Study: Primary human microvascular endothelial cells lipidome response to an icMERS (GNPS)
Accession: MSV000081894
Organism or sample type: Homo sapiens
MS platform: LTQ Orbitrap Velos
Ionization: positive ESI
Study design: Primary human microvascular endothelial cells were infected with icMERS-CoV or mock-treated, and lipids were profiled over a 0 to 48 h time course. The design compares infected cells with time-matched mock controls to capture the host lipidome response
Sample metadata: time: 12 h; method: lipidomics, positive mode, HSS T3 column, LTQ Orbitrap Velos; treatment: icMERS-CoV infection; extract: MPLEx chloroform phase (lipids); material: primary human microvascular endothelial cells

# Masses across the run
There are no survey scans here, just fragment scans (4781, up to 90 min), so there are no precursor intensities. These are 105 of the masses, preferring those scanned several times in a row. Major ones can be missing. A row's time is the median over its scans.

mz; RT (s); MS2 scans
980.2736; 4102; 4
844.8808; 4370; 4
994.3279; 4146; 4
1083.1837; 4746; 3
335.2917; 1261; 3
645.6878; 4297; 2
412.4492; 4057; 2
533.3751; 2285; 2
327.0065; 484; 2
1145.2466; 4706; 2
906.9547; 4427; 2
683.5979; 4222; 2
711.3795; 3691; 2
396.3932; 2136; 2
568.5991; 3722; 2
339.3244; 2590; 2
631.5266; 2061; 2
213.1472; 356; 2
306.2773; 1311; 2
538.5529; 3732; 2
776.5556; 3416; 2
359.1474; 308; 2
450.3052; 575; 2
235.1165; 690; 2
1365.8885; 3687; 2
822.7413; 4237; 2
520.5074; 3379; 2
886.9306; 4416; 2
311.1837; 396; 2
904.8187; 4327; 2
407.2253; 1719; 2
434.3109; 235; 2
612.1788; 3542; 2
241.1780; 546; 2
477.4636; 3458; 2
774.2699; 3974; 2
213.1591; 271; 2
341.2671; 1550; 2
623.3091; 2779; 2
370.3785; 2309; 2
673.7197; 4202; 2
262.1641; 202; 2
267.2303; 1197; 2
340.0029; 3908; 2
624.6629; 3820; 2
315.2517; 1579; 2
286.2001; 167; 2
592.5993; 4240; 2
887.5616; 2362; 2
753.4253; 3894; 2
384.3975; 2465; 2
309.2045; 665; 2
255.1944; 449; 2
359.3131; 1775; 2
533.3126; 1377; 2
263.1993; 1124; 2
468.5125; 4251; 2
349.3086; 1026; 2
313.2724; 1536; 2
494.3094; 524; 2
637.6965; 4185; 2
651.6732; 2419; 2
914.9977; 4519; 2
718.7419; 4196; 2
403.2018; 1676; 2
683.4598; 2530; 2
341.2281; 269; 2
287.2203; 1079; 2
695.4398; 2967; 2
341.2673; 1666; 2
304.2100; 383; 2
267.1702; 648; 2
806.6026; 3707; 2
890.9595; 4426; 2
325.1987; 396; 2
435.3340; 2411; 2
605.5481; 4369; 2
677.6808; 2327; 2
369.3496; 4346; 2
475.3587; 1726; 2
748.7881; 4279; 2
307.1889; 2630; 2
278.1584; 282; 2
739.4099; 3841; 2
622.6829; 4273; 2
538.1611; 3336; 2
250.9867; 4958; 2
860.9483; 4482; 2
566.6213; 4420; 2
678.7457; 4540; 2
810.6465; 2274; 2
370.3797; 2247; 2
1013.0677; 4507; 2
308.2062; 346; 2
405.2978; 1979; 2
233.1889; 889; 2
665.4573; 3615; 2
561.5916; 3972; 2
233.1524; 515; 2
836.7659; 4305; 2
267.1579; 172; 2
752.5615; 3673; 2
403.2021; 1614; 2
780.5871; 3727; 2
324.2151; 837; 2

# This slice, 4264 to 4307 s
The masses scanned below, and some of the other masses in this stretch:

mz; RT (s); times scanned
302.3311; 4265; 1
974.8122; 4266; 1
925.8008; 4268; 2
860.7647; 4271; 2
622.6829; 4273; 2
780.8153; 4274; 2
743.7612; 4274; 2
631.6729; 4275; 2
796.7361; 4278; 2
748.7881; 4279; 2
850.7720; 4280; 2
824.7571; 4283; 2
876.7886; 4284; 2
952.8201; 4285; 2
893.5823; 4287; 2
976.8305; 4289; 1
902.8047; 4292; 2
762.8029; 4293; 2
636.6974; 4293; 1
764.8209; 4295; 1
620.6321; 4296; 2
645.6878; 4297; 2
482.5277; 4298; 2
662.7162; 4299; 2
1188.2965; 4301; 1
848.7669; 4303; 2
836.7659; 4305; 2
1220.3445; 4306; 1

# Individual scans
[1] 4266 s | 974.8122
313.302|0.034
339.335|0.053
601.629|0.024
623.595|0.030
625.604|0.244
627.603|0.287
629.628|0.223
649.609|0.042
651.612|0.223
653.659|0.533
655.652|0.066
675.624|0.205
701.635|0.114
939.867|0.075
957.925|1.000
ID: Tentative composition C63H108NO6+.

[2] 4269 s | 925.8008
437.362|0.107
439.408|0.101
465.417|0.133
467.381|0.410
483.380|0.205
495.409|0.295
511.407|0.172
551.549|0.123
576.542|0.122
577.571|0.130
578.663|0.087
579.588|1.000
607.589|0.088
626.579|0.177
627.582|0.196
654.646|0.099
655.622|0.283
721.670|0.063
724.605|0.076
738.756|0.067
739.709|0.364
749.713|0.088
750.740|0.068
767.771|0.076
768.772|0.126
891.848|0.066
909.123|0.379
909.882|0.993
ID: Tentative composition C59H106NO6+. What was isolated is the M+1 isotope of that ion.

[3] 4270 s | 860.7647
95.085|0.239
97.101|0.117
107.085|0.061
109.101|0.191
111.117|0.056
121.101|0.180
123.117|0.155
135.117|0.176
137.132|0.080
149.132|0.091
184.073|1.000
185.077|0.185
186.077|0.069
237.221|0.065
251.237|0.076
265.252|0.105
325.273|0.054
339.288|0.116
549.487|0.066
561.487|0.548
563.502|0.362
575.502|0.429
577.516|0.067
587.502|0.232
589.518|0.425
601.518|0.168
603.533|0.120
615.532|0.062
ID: Level 3: TG 51:3 | C54H98O6 | [M+NH4]+. Only the total of carbons and double bonds is known.
Peak formulas, by exact mass: m/z 95.085 C7H11+; m/z 97.101 C7H13+; m/z 107.085 C8H11+; m/z 109.101 C8H13+; m/z 111.117 C8H15+; m/z 121.101 C9H13+; m/z 123.117 C9H15+; m/z 135.117 C10H15+; m/z 137.132 C10H17+; m/z 149.132 C11H17+; m/z 237.221 C16H29O+; m/z 251.237 C17H31O+; m/z 265.252 C18H33O+; m/z 325.273 C20H37O3+; m/z 339.288 C21H39O3+; m/z 549.487 C35H65O4+; m/z 561.487 C36H65O4+; m/z 563.502 C36H67O4+; m/z 575.502 C37H67O4+; m/z 577.516 C37H69O4+; m/z 587.502 C38H67O4+; m/z 589.518 C38H69O4+; m/z 601.518 C39H69O4+; m/z 603.533 C39H71O4+; m/z 615.532 C40H71O4+

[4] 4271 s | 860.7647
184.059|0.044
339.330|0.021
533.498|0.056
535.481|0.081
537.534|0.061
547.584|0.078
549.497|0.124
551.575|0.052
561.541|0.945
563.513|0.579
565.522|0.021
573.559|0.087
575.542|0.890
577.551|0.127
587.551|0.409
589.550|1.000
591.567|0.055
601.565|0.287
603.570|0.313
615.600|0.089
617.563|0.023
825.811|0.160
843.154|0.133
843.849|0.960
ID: Tentative composition C54H102NO6+.

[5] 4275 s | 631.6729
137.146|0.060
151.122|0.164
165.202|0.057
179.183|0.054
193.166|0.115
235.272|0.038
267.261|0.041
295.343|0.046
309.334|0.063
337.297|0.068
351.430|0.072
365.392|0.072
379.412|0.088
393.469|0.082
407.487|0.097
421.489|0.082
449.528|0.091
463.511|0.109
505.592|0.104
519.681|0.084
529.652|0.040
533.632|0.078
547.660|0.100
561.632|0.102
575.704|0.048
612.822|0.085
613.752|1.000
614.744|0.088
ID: Tentative composition C44H87O+. Another ion of the same compound would help confirm this.

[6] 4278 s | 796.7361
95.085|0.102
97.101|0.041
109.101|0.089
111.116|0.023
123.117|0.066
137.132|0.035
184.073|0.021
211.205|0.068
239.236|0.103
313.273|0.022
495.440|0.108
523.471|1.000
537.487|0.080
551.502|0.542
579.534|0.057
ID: Lipid: TG 46:0 (C49H94O6, [M+NH4]+). Only the total of carbons and double bonds is known.
Peak formulas, by exact mass: m/z 95.085 C7H11+; m/z 97.101 C7H13+; m/z 109.101 C8H13+; m/z 123.117 C9H15+; m/z 211.205 C14H27O+; m/z 239.236 C16H31O+; m/z 495.440 C31H59O4+; m/z 523.471 C33H63O4+; m/z 537.487 C34H65O4+; m/z 551.502 C35H67O4+; m/z 579.534 C37H71O4+

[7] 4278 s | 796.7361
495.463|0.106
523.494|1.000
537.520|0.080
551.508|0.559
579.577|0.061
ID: Tentative composition C49H98NO6+. A better scan would help confirm this.
Peak formulas, by exact mass: m/z 537.520 C35H69O3+

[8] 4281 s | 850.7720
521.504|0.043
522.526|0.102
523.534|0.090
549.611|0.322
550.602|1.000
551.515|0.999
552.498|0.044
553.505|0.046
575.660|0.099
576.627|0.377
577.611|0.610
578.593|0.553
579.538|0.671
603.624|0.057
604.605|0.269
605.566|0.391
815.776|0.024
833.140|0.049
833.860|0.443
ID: Tentative composition C53H102NO6+. What was isolated is the M+2 isotope of that ion.

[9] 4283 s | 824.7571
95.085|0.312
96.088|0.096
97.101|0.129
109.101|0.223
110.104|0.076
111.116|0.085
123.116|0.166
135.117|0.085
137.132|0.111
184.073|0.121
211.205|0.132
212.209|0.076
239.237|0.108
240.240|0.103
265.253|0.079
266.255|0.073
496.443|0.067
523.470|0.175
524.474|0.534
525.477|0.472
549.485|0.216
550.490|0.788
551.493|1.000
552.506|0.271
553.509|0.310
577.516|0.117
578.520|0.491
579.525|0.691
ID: Tentative composition C51H100NO6+. What was isolated is the M+2 isotope of that ion.

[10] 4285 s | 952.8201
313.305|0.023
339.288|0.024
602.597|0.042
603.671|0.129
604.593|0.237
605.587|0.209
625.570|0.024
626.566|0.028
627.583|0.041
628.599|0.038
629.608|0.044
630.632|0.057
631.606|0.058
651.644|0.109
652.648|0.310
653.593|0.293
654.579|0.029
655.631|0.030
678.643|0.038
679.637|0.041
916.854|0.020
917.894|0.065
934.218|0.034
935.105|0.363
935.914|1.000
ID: Tentative composition C61H108NO6+. What was isolated is the M+2 isotope of that ion.

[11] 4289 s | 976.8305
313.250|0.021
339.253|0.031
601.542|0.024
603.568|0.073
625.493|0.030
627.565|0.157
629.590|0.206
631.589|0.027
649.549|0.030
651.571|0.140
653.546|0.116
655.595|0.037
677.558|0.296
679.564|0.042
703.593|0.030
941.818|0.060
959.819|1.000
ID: The ion is C63H110NO6+. Some main peaks are unassigned, so the spectrum may be mixed.

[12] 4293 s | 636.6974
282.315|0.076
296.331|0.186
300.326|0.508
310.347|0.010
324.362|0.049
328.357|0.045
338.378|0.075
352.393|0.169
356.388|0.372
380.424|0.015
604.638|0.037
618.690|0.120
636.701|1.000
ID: Tentative composition C43H90NO+.
Peak formulas, by exact mass: m/z 282.315 C19H40N+; m/z 296.331 C20H42N+; m/z 300.326 C19H42NO+; m/z 324.362 C22H46N+; m/z 328.357 C21H46NO+; m/z 338.378 C23H48N+; m/z 352.393 C24H50N+; m/z 356.388 C23H50NO+; m/z 618.690 C43H88N+; m/z 636.701 precursor

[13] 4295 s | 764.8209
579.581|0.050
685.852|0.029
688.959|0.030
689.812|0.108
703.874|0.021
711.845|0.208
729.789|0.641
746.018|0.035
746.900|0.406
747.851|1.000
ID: Tentative composition C51H106NO2+. A better scan would help confirm this. Some main peaks are unassigned, so the spectrum may be mixed.

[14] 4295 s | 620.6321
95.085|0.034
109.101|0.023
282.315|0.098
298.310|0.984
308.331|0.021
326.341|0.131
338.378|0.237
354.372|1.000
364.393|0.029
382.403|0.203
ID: The ion is C41H82NO2+.
Peak formulas, by exact mass: m/z 282.315 C19H40N+; m/z 298.310 C19H40NO+; m/z 326.341 C21H44NO+; m/z 338.378 C23H48N+; m/z 354.372 C23H48NO+; m/z 382.403 C25H52NO+

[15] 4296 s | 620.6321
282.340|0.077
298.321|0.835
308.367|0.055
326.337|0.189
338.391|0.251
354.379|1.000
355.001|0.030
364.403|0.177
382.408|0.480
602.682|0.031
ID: Tentative composition C41H82NO2+.

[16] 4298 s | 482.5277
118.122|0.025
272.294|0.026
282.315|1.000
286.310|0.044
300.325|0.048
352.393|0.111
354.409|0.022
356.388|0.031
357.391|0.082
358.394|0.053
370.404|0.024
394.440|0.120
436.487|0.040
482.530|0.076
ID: The ion is C32H68NO+.
Peak formulas, by exact mass: m/z 282.315 C19H40N+; m/z 286.310 C18H40NO+; m/z 300.325 C19H42NO+; m/z 352.393 C24H50N+; m/z 394.440 C27H56N+; m/z 482.530 precursor

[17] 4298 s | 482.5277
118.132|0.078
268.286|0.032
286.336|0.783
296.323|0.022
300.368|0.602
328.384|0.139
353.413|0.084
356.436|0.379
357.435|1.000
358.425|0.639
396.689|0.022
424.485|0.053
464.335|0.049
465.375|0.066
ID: The ion is C32H68NO+. A better scan would help confirm this. Some main peaks are unassigned, so the spectrum may be mixed.

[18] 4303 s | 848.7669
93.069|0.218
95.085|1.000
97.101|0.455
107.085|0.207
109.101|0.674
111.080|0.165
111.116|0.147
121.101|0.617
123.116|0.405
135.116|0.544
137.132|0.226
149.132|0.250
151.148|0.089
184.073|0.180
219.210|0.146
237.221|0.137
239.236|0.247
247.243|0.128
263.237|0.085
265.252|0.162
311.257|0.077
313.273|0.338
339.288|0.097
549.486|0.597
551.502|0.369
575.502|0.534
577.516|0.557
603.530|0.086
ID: Level 3: TG 50:2 | C53H98O6 | [M+NH4]+.
Peak formulas, by exact mass: m/z 93.069 C7H9+; m/z 95.085 C7H11+; m/z 97.101 C7H13+; m/z 107.085 C8H11+; m/z 109.101 C8H13+; m/z 111.080 C7H11O+; m/z 111.116 C8H15+; m/z 121.101 C9H13+; m/z 123.116 C9H15+; m/z 135.116 C10H15+; m/z 137.132 C10H17+; m/z 149.132 C11H17+; m/z 151.148 C11H19+; m/z 219.210 C16H27+; m/z 237.221 C16H29O+; m/z 239.236 C16H31O+; m/z 263.237 C18H31O+; m/z 265.252 C18H33O+; m/z 311.257 C19H35O3+; m/z 313.273 C19H37O3+; m/z 339.288 C21H39O3+; m/z 549.486 C35H65O4+; m/z 551.502 C35H67O4+; m/z 575.502 C37H67O4+; m/z 577.516 C37H69O4+; m/z 603.530 C39H71O4+

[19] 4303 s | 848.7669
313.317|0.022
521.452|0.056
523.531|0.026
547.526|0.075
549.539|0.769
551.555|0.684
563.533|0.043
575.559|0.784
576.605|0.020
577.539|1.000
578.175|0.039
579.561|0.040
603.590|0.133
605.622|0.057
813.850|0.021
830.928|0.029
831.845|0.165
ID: Tentative composition C53H102NO6+.
Peak formulas, by exact mass: m/z 605.622 C41H81O2+

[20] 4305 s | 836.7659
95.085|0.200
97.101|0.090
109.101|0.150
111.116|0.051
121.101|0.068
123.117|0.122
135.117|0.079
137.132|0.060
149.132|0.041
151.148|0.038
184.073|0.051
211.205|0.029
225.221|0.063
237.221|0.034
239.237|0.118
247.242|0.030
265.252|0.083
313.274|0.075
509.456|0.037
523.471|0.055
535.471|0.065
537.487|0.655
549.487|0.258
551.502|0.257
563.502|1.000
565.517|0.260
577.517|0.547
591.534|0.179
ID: triacylglycerol; TG 49:1; C52H98O6; [M+NH4]+.
Peak formulas, by exact mass: m/z 95.085 C7H11+; m/z 97.101 C7H13+; m/z 109.101 C8H13+; m/z 111.116 C8H15+; m/z 121.101 C9H13+; m/z 123.117 C9H15+; m/z 135.117 C10H15+; m/z 137.132 C10H17+; m/z 149.132 C11H17+; m/z 225.221 C15H29O+; m/z 239.237 C16H31O+; m/z 265.252 C18H33O+; m/z 313.274 C19H37O3+; m/z 523.471 C33H63O4+; m/z 535.471 C34H63O4+; m/z 537.487 C34H65O4+; m/z 549.487 C35H65O4+; m/z 551.502 C35H67O4+; m/z 563.502 C36H67O4+; m/z 565.517 C36H69O4+; m/z 577.517 C37H69O4+; m/z 591.534 C38H71O4+

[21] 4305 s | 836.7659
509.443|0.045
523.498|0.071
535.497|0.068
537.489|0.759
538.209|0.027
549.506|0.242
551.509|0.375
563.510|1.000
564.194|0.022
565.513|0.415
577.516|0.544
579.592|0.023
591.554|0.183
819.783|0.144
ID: Tentative composition C52H102NO6+. A better scan would help confirm this.

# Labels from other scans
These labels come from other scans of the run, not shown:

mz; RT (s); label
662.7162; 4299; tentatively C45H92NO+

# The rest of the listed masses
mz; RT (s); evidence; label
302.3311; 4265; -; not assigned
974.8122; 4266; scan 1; tentatively C63H108NO6+
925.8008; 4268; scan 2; perhaps an isotope peak of C59H106NO6+
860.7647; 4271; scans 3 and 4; TG 51:3, C54H98O6 [M+NH4]+
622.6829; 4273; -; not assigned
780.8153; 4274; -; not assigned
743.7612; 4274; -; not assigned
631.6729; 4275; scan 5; tentatively C44H87O+
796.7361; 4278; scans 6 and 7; TG 46:0, C49H94O6 [M+NH4]+
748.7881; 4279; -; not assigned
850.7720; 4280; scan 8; perhaps an isotope peak of C53H102NO6+
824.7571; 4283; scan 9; perhaps an isotope peak of C51H100NO6+
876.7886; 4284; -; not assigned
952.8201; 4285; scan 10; perhaps an isotope peak of C61H108NO6+
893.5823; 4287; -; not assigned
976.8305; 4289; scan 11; probably C63H110NO6+ (the spectrum may be mixed)
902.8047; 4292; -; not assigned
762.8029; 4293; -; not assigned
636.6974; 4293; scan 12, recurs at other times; tentatively C43H90NO+ (perhaps background, or a peak's tail)
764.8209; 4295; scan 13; tentatively C51H106NO2+ (the spectrum may be mixed)
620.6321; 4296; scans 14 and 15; C41H82NO2+
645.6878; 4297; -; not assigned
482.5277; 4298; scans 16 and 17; C32H68NO+
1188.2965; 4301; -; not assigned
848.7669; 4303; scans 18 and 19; TG 50:2, C53H98O6 [M+NH4]+
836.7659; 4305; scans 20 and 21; TG 49:1, C52H98O6 [M+NH4]+
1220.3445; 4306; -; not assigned